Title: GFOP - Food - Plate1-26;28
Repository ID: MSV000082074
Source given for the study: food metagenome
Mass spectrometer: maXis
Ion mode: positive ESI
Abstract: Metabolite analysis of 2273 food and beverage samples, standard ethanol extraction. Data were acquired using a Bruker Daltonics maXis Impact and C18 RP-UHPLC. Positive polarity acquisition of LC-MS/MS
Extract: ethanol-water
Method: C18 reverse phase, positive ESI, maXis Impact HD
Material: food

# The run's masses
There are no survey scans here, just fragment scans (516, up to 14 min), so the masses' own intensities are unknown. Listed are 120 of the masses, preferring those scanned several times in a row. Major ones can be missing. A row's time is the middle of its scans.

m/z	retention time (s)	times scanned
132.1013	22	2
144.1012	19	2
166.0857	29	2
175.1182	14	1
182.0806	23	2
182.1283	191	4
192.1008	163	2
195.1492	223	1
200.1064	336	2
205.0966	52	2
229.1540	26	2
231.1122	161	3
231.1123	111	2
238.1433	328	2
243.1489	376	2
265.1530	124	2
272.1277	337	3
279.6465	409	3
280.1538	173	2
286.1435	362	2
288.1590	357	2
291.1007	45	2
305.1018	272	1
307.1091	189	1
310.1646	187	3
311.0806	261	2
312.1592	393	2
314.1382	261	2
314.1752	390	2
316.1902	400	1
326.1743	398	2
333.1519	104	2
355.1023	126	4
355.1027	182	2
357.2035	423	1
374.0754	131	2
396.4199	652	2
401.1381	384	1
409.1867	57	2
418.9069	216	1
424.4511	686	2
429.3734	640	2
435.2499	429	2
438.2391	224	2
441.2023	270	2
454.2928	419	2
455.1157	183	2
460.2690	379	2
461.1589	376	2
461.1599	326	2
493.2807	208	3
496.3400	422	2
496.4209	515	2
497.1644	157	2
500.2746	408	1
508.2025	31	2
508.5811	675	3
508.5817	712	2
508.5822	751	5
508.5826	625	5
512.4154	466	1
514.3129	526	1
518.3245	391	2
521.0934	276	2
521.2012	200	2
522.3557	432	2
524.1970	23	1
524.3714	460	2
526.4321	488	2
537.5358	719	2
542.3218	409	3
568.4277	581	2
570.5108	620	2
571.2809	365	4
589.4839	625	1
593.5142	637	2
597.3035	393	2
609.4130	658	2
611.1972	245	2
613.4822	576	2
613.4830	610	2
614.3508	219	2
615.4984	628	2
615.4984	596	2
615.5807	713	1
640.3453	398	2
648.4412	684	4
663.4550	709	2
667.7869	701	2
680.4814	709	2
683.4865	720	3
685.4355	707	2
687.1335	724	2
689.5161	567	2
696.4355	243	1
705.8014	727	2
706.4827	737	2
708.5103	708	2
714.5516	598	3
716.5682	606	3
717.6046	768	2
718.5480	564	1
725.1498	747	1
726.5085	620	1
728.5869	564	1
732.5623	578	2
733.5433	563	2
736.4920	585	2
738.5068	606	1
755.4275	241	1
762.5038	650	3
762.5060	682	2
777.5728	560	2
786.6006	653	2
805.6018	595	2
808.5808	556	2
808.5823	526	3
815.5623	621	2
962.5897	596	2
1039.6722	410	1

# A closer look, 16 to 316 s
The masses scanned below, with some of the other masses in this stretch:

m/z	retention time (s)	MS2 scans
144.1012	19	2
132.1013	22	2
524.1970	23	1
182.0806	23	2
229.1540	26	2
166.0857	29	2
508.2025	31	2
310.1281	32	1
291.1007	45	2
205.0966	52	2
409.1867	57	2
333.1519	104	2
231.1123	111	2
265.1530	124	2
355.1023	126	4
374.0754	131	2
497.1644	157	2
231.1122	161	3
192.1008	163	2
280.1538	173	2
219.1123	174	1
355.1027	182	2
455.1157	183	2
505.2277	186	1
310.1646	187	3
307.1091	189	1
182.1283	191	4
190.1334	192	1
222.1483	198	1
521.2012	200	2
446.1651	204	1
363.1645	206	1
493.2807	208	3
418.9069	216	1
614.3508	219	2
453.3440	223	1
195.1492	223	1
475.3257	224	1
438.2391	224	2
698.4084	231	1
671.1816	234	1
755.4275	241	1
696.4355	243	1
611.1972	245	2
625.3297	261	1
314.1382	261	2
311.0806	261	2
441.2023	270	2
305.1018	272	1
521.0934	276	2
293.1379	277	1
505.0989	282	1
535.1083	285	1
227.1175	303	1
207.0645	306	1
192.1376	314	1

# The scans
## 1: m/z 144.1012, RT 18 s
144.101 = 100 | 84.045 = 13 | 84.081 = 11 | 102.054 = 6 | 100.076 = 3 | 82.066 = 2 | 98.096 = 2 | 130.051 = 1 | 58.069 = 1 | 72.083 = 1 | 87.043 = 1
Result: The ion is C7H14NO2+. Confidence 1.00.
Peaks: 84.045 = C4H6NO+ (C3H8O lost); 84.081 = C5H10N+ (C2H4O2 lost); 87.043 = C4H7O2+ (C3H7N lost); 98.096 = C6H12N+ (CH2O2 lost); 100.076 = C5H10NO+ (C2H4O lost); 102.054 = C4H8NO2+ (C3H6 lost); 144.101 = C7H14NO2+ precursor

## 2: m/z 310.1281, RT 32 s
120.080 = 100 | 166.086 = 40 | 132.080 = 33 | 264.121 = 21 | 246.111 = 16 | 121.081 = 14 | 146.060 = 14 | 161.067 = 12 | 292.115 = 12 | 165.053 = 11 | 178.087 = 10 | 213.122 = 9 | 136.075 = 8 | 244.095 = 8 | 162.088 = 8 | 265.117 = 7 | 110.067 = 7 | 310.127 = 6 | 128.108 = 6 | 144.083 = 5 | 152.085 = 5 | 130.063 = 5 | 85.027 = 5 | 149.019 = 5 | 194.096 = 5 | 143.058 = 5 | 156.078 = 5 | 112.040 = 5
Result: The ion is C15H20NO6+. Confidence 0.99.
Peaks: 85.027 = C4H5O2+; 112.040 = C5H6NO2+; 120.080 = C8H10N+; 132.080 = C9H10N+; 136.075 = C8H10NO+; 146.060 = C9H8NO+; 166.086 = C9H12NO2+; 194.096 = C14H12N+; 244.095 = C14H14NO3+; 246.111 = C14H16NO3+ (CH2O2 + H2O lost); 264.121 = C14H18NO4+ (CH2O2 lost); 310.127 = C15H20NO6+ precursor

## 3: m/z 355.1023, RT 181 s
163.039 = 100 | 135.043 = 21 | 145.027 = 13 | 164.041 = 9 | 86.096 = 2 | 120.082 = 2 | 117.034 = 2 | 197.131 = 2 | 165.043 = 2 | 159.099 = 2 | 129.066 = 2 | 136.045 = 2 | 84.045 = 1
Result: Tentatively Scopolin, COc1cc2ccc(=O)oc2cc1OC1OC(CO)C(O)C(O)C1O or a related isomer (C16H18O9, [M+H]+). Confidence 0.59. Class: Coumarins and derivatives. This scan alone may not settle the call.
Peaks: 135.043 = C8H7O2+; 163.039 = C9H7O3+

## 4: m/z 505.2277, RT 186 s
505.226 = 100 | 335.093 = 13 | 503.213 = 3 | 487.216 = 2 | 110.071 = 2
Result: Likely formula C21H38O12 ([M+Na]+, ion C21H38NaO12+). This scan alone may not settle the call. Confidence 0.82.
Peaks: 335.093 = C11H20NaO10+; 487.216 = C21H36NaO11+ (H2O lost); 505.226 = C21H38NaO12+ precursor

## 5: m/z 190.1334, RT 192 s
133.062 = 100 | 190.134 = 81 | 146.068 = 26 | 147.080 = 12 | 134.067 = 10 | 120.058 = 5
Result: Candidate ion formulas, none certain: C11H16N3+, score 0.16.

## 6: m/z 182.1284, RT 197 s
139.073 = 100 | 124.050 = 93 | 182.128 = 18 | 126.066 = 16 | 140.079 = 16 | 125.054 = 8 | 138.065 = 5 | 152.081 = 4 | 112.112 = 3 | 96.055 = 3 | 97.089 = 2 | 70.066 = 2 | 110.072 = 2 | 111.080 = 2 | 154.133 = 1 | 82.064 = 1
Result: Likely formula C9H15N3O ([M+H]+, ion C9H16N3O+). Confidence 0.98.
Peaks: 124.050 = C5H6N3O+ (C4H10 lost); 126.066 = C5H8N3O+ (C4H8 lost); 138.065 = C6H8N3O+ (C3H8 lost); 139.073 = C6H9N3O+•; 182.128 = C9H16N3O+ precursor

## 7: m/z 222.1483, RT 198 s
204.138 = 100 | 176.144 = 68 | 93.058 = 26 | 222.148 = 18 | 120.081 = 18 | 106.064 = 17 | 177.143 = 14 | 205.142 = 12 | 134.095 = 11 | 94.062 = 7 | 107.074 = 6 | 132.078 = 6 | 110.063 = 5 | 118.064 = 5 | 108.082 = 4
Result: The ion is C13H20NO2+. Confidence 1.00.
Peaks: 93.058 = C6H7N+•; 106.064 = C7H8N+; 118.064 = C8H8N+; 120.081 = C8H10N+; 176.144 = C12H18N+ (CH2O2 lost); 204.138 = C13H18NO+ (H2O lost); 222.148 = C13H20NO2+ precursor

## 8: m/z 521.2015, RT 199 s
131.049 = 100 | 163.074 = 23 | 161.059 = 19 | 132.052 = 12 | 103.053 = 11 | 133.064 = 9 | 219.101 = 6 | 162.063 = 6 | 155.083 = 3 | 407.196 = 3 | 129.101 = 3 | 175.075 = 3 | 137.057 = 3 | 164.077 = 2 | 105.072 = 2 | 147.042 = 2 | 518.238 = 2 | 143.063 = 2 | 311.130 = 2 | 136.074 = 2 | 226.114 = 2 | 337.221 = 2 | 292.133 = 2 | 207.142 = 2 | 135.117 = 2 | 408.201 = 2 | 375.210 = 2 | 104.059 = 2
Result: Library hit: COc1ccc(C(OC2OC(CO)C(O)C(O)C2O)C(CO)Oc2ccc(C=CCO)cc2OC)cc1O; C26H34O12; [M+H-H2O]+. A positional isomer or stereoisomer could give the same spectrum. Belongs to Organic oxygen compounds / Organooxygen compounds.
Peaks: 103.053 = C8H7+; 131.049 = C9H7O+; 133.064 = C9H9O+; 161.059 = C10H9O2+; 175.075 = C11H11O2+

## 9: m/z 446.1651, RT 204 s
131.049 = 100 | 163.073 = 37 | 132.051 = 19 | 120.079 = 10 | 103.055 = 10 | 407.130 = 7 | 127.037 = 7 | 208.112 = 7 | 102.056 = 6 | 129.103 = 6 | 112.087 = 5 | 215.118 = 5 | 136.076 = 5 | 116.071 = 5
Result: Likely formula C19H24O11 ([M+NH4]+, ion C19H28NO11+). Confidence 0.95.
Possible structures for C19H24O11 [M+NH4]+ (probability): COc1cc(C=CCO)ccc1OC1OC(COC(=O)CC(=O)O)C(O)C(O)C1O (in silico), p=0.16; COc1cc(C=CCOC2OC(COC(=O)CC(=O)O)C(O)C(O)C2O)ccc1O (in silico), p=0.03; other, p=0.81
Peaks: 103.055 = C8H7+; 131.049 = C9H7O+; 208.112 = C15H14N+

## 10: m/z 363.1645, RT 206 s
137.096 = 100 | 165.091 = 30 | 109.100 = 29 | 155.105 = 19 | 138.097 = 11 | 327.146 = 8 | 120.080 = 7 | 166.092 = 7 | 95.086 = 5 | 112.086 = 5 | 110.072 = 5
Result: The ion is C16H27O9+. Confidence 0.98.
Peaks: 95.086 = C7H11+; 109.100 = C8H13+; 137.096 = C9H13O+; 155.105 = C9H15O2+; 165.091 = C10H13O2+

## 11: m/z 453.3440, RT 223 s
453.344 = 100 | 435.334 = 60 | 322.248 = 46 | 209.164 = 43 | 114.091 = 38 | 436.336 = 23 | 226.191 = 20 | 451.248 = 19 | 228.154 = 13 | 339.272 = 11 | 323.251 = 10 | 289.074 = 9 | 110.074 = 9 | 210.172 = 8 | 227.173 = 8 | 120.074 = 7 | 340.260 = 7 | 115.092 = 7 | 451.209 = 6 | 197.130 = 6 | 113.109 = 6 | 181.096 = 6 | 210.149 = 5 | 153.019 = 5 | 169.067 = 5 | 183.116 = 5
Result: The ion is C24H45N4O4+. Confidence 0.98.
Peaks: 114.091 = C6H12NO+; 181.096 = C9H13N2O2+; 183.116 = C14H15+; 209.164 = C12H21N2O+; 210.149 = C12H20NO2+; 226.191 = C12H24N3O+; 227.173 = C12H23N2O2+; 322.248 = C18H32N3O2+; 435.334 = C24H43N4O3+ (H2O lost); 453.344 = C24H45N4O4+ precursor

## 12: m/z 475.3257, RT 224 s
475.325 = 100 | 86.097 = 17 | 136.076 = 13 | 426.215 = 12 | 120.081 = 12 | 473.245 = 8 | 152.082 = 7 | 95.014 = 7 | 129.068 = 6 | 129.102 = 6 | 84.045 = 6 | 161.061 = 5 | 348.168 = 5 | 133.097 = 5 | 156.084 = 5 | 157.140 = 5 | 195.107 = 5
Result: [M+Na]+ of C24H44N4O4; best candidate, uncertain: O=C1CCCCCNC(=O)CCCCCNC(=O)CCCCCNC(=O)CCCCCN1. Another ion of the same compound would help confirm this. Confidence 0.60.
Peaks: 86.097 = C5H12N+; 120.081 = C8H10N+; 129.102 = C6H13N2O+; 133.097 = C5H13N2O2+; 136.076 = C8H10NO+; 152.082 = C7H10N3O+; 195.107 = C5H15N4O4+; 475.325 = C24H44N4NaO4+ precursor

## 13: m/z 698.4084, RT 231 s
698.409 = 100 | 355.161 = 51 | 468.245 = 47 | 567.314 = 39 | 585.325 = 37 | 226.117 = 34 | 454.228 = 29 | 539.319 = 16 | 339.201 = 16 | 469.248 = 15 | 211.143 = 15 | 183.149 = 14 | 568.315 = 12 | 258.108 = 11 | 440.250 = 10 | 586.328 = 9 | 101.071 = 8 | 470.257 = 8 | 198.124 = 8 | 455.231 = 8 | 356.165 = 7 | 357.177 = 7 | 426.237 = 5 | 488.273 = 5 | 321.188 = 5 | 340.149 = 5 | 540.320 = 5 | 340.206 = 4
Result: Likely formula C32H55N7O10 ([M+H]+, ion C32H56N7O10+). Confidence 0.97. Class: Carboxylic acids and derivatives.
Peaks: 101.071 = C4H9N2O+; 183.149 = C10H19N2O+; 198.124 = C9H16N3O2+; 211.143 = C11H19N2O2+; 226.117 = C10H16N3O3+; 340.149 = C15H22N3O6+; 355.161 = C15H23N4O6+; 454.228 = C20H32N5O7+; 468.245 = C21H34N5O7+; 698.409 = C32H56N7O10+ precursor

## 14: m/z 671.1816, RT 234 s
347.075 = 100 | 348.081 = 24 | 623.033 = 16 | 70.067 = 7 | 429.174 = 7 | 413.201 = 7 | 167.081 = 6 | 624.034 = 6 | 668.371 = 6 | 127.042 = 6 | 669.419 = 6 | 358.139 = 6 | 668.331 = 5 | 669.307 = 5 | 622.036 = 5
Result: The ion is C29H35O18+. Confidence 0.96. Class: Flavonoids.
Peaks: 347.075 = C17H15O8+; 429.174 = C20H29O10+

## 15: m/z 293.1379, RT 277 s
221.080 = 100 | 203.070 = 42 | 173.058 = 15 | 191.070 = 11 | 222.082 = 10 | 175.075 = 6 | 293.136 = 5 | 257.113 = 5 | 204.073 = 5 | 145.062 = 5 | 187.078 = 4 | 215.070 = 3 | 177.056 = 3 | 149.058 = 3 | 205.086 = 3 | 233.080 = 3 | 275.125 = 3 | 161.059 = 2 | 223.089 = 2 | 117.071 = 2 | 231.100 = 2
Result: The ion is C16H21O5+. Confidence 1.00. Class: Benzopyrans.
Possible structures for C16H20O5 [M+H]+ (probability): Coriandrone B, COc1cc2c(c3c1CC(O)C(C)(C)O3)C(=O)OC(C)C2, p=0.15; C=C(C)C(O)Cc1c(OC)cc2c(c1O)C(=O)OC(C)C2, p=0.07; COc1cc2c(c(O)c1CC1OC1(C)C)C(=O)OC(C)C2 (in silico), p=0.05; Coriandrone A, COc1cc2c(c3c1CC(C(C)(C)O)O3)C(=O)OC(C)C2, p=0.05; other, p=0.68
Peaks: 175.075 = C11H11O2+; 191.070 = C11H11O3+; 203.070 = C12H11O3+ (C4H10O2 lost); 221.080 = C12H13O4+ (C4H8O lost); 293.136 = C16H21O5+ precursor

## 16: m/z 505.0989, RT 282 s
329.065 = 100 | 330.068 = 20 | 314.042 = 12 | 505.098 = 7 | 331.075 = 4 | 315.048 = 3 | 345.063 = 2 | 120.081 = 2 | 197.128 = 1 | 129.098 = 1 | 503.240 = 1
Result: Likely formula C23H20O13 ([M+H]+, ion C23H21O13+). Confidence 1.00.
Peaks: 314.042 = C16H10O7+•; 329.065 = C17H13O7+; 505.098 = C23H21O13+ precursor

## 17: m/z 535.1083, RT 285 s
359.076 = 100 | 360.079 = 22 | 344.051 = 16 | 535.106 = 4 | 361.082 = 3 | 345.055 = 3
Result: Likely formula C24H22O14 ([M+H]+, ion C24H23O14+). Confidence 0.99. Class: Flavonoids.
Possible structures for C24H22O14 [M+H]+ (probability): COc1cc(-c2oc3cc4c(c(O)c3c(=O)c2OC)OCO4)ccc1OC1OC(C(=O)O)C(O)C(O)C1O, p=0.13; other, p=0.87
Peaks: 344.051 = C17H12O8+•; 359.076 = C18H15O8+; 535.106 = C24H23O14+ precursor

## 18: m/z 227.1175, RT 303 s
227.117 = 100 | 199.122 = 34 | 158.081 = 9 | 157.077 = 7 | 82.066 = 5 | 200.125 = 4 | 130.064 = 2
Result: Losses from the precursor: CO to 199.122. Candidate ion formulas, none certain: C14H15N2O+, score 0.66. If right, neutral C14H14N2O, [M+H]+. Under C14H15N2O+: peaks explained: 199.122 C13H15N2+, 130.064 C9H8N+, 82.066 C5H8N+.

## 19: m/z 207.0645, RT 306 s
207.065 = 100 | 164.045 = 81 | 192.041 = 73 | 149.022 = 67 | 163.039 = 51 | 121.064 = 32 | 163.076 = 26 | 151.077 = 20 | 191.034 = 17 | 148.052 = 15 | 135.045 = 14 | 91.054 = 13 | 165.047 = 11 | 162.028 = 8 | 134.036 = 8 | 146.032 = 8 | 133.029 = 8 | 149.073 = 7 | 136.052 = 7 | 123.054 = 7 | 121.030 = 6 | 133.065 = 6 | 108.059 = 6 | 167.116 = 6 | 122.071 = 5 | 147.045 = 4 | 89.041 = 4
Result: Likely Citropten, COc1cc(OC)c2ccc(=O)oc2c1 (C11H10O4, [M+H]+). Confidence 0.81. Class: Coumarins and derivatives.
Possible structures for C11H10O4 [M+H]+ (probability): Citropten, COc1cc(OC)c2ccc(=O)oc2c1, p=0.81; other, p=0.19
Peaks: 91.054 = C7H7+; 121.064 = C8H9O+ (C3H2O3 lost); 133.029 = C8H5O2+ (C3H6O2 lost); 133.065 = C9H9O+ (C2H2O3 lost); 134.036 = C8H6O2+•; 135.045 = C8H7O2+ (C3H4O2 lost); 148.052 = C9H8O2+•; 149.022 = C8H5O3+ (C3H6O lost); 163.039 = C9H7O3+ (C2H4O lost); 163.076 = C10H11O2+ (CO2 lost); 191.034 = C10H7O4+ (CH4 lost); 192.041 = C10H8O4+•; 207.065 = C11H11O4+ precursor

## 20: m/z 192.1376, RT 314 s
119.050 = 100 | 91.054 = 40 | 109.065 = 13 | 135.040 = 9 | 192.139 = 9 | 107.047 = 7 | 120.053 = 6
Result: The ion is C12H18NO+. Confidence 1.00. Class: Benzene and substituted derivatives.
Peaks: 91.054 = C7H7+; 109.065 = C7H9O+ (C5H9N lost); 119.050 = C8H7O+ (C4H11N lost); 192.139 = C12H18NO+ precursor

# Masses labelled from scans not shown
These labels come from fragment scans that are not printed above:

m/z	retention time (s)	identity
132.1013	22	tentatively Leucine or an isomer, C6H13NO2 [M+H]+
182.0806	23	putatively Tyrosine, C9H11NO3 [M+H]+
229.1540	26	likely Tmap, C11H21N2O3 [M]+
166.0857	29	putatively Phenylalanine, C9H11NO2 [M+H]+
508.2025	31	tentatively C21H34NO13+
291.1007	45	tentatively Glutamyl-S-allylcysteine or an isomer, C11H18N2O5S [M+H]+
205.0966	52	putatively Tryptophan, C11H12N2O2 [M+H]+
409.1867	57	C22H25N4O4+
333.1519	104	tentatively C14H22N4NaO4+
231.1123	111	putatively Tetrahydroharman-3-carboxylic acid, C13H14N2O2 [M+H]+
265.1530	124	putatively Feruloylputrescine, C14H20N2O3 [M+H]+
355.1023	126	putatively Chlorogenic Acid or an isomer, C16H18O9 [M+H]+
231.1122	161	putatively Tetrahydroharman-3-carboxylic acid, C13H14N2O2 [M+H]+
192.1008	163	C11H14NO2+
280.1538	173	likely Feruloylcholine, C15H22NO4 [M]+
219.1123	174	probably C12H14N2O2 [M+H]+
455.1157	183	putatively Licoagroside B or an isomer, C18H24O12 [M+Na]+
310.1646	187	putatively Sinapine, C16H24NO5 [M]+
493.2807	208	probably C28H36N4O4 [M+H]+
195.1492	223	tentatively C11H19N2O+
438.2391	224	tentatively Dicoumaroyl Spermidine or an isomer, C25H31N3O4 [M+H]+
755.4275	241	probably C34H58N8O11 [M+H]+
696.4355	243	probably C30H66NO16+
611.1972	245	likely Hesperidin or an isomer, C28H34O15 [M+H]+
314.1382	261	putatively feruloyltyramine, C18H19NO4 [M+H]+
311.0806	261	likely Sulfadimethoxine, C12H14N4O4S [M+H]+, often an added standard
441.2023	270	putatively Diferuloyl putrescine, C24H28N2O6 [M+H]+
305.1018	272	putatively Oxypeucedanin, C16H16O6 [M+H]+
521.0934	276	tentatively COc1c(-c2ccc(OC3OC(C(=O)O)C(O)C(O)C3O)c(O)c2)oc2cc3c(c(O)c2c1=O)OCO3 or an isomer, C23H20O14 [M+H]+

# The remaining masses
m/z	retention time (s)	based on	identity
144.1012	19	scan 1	C7H14NO2+
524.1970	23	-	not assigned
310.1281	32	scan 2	C15H20NO6+
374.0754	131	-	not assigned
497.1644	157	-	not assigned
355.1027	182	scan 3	tentatively Scopolin or an isomer, C16H18O9 [M+H]+
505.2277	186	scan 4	probably C21H38O12 [M+Na]+
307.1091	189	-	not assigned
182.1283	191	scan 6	probably C9H15N3O [M+H]+
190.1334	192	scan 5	not assigned
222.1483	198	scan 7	C13H20NO2+
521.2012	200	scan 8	putatively COc1ccc(C(OC2OC(CO)C(O)C(O)C2O)C(CO)Oc2ccc(C=CCO)cc2OC)cc1O or an isomer, C26H34O12 [M+H-H2O]+
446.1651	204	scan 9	probably C19H24O11 [M+NH4]+
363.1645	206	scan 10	C16H27O9+
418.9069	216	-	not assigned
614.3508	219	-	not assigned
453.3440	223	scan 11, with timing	probably [M+H]+ of the molecule that gives 475.3257 (tentatively O=C1CCCCCNC(=O)CCCCCNC(=O)CCCCCNC(=O)CCCCCN1), usually a lab contaminant
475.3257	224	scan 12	tentatively O=C1CCCCCNC(=O)CCCCCNC(=O)CCCCCNC(=O)CCCCCN1, C24H44N4O4 [M+Na]+, usually a lab contaminant
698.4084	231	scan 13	probably C32H55N7O10 [M+H]+
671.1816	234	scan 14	C29H35O18+
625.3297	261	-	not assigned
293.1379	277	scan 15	C16H21O5+
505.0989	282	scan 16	probably C23H20O13 [M+H]+
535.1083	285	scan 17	probably C24H22O14 [M+H]+
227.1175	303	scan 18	not assigned
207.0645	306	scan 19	likely Citropten, C11H10O4 [M+H]+
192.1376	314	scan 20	C12H18NO+

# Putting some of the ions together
- At 224 s, 2 masses probably come from one molecule, tentatively O=C1CCCCCNC(=O)CCCCCNC(=O)CCCCCNC(=O)CCCCCN1 (C24H44N4O4), usually a lab contaminant: 475.3257 [M+Na]+ and 453.3440 [M+H]+.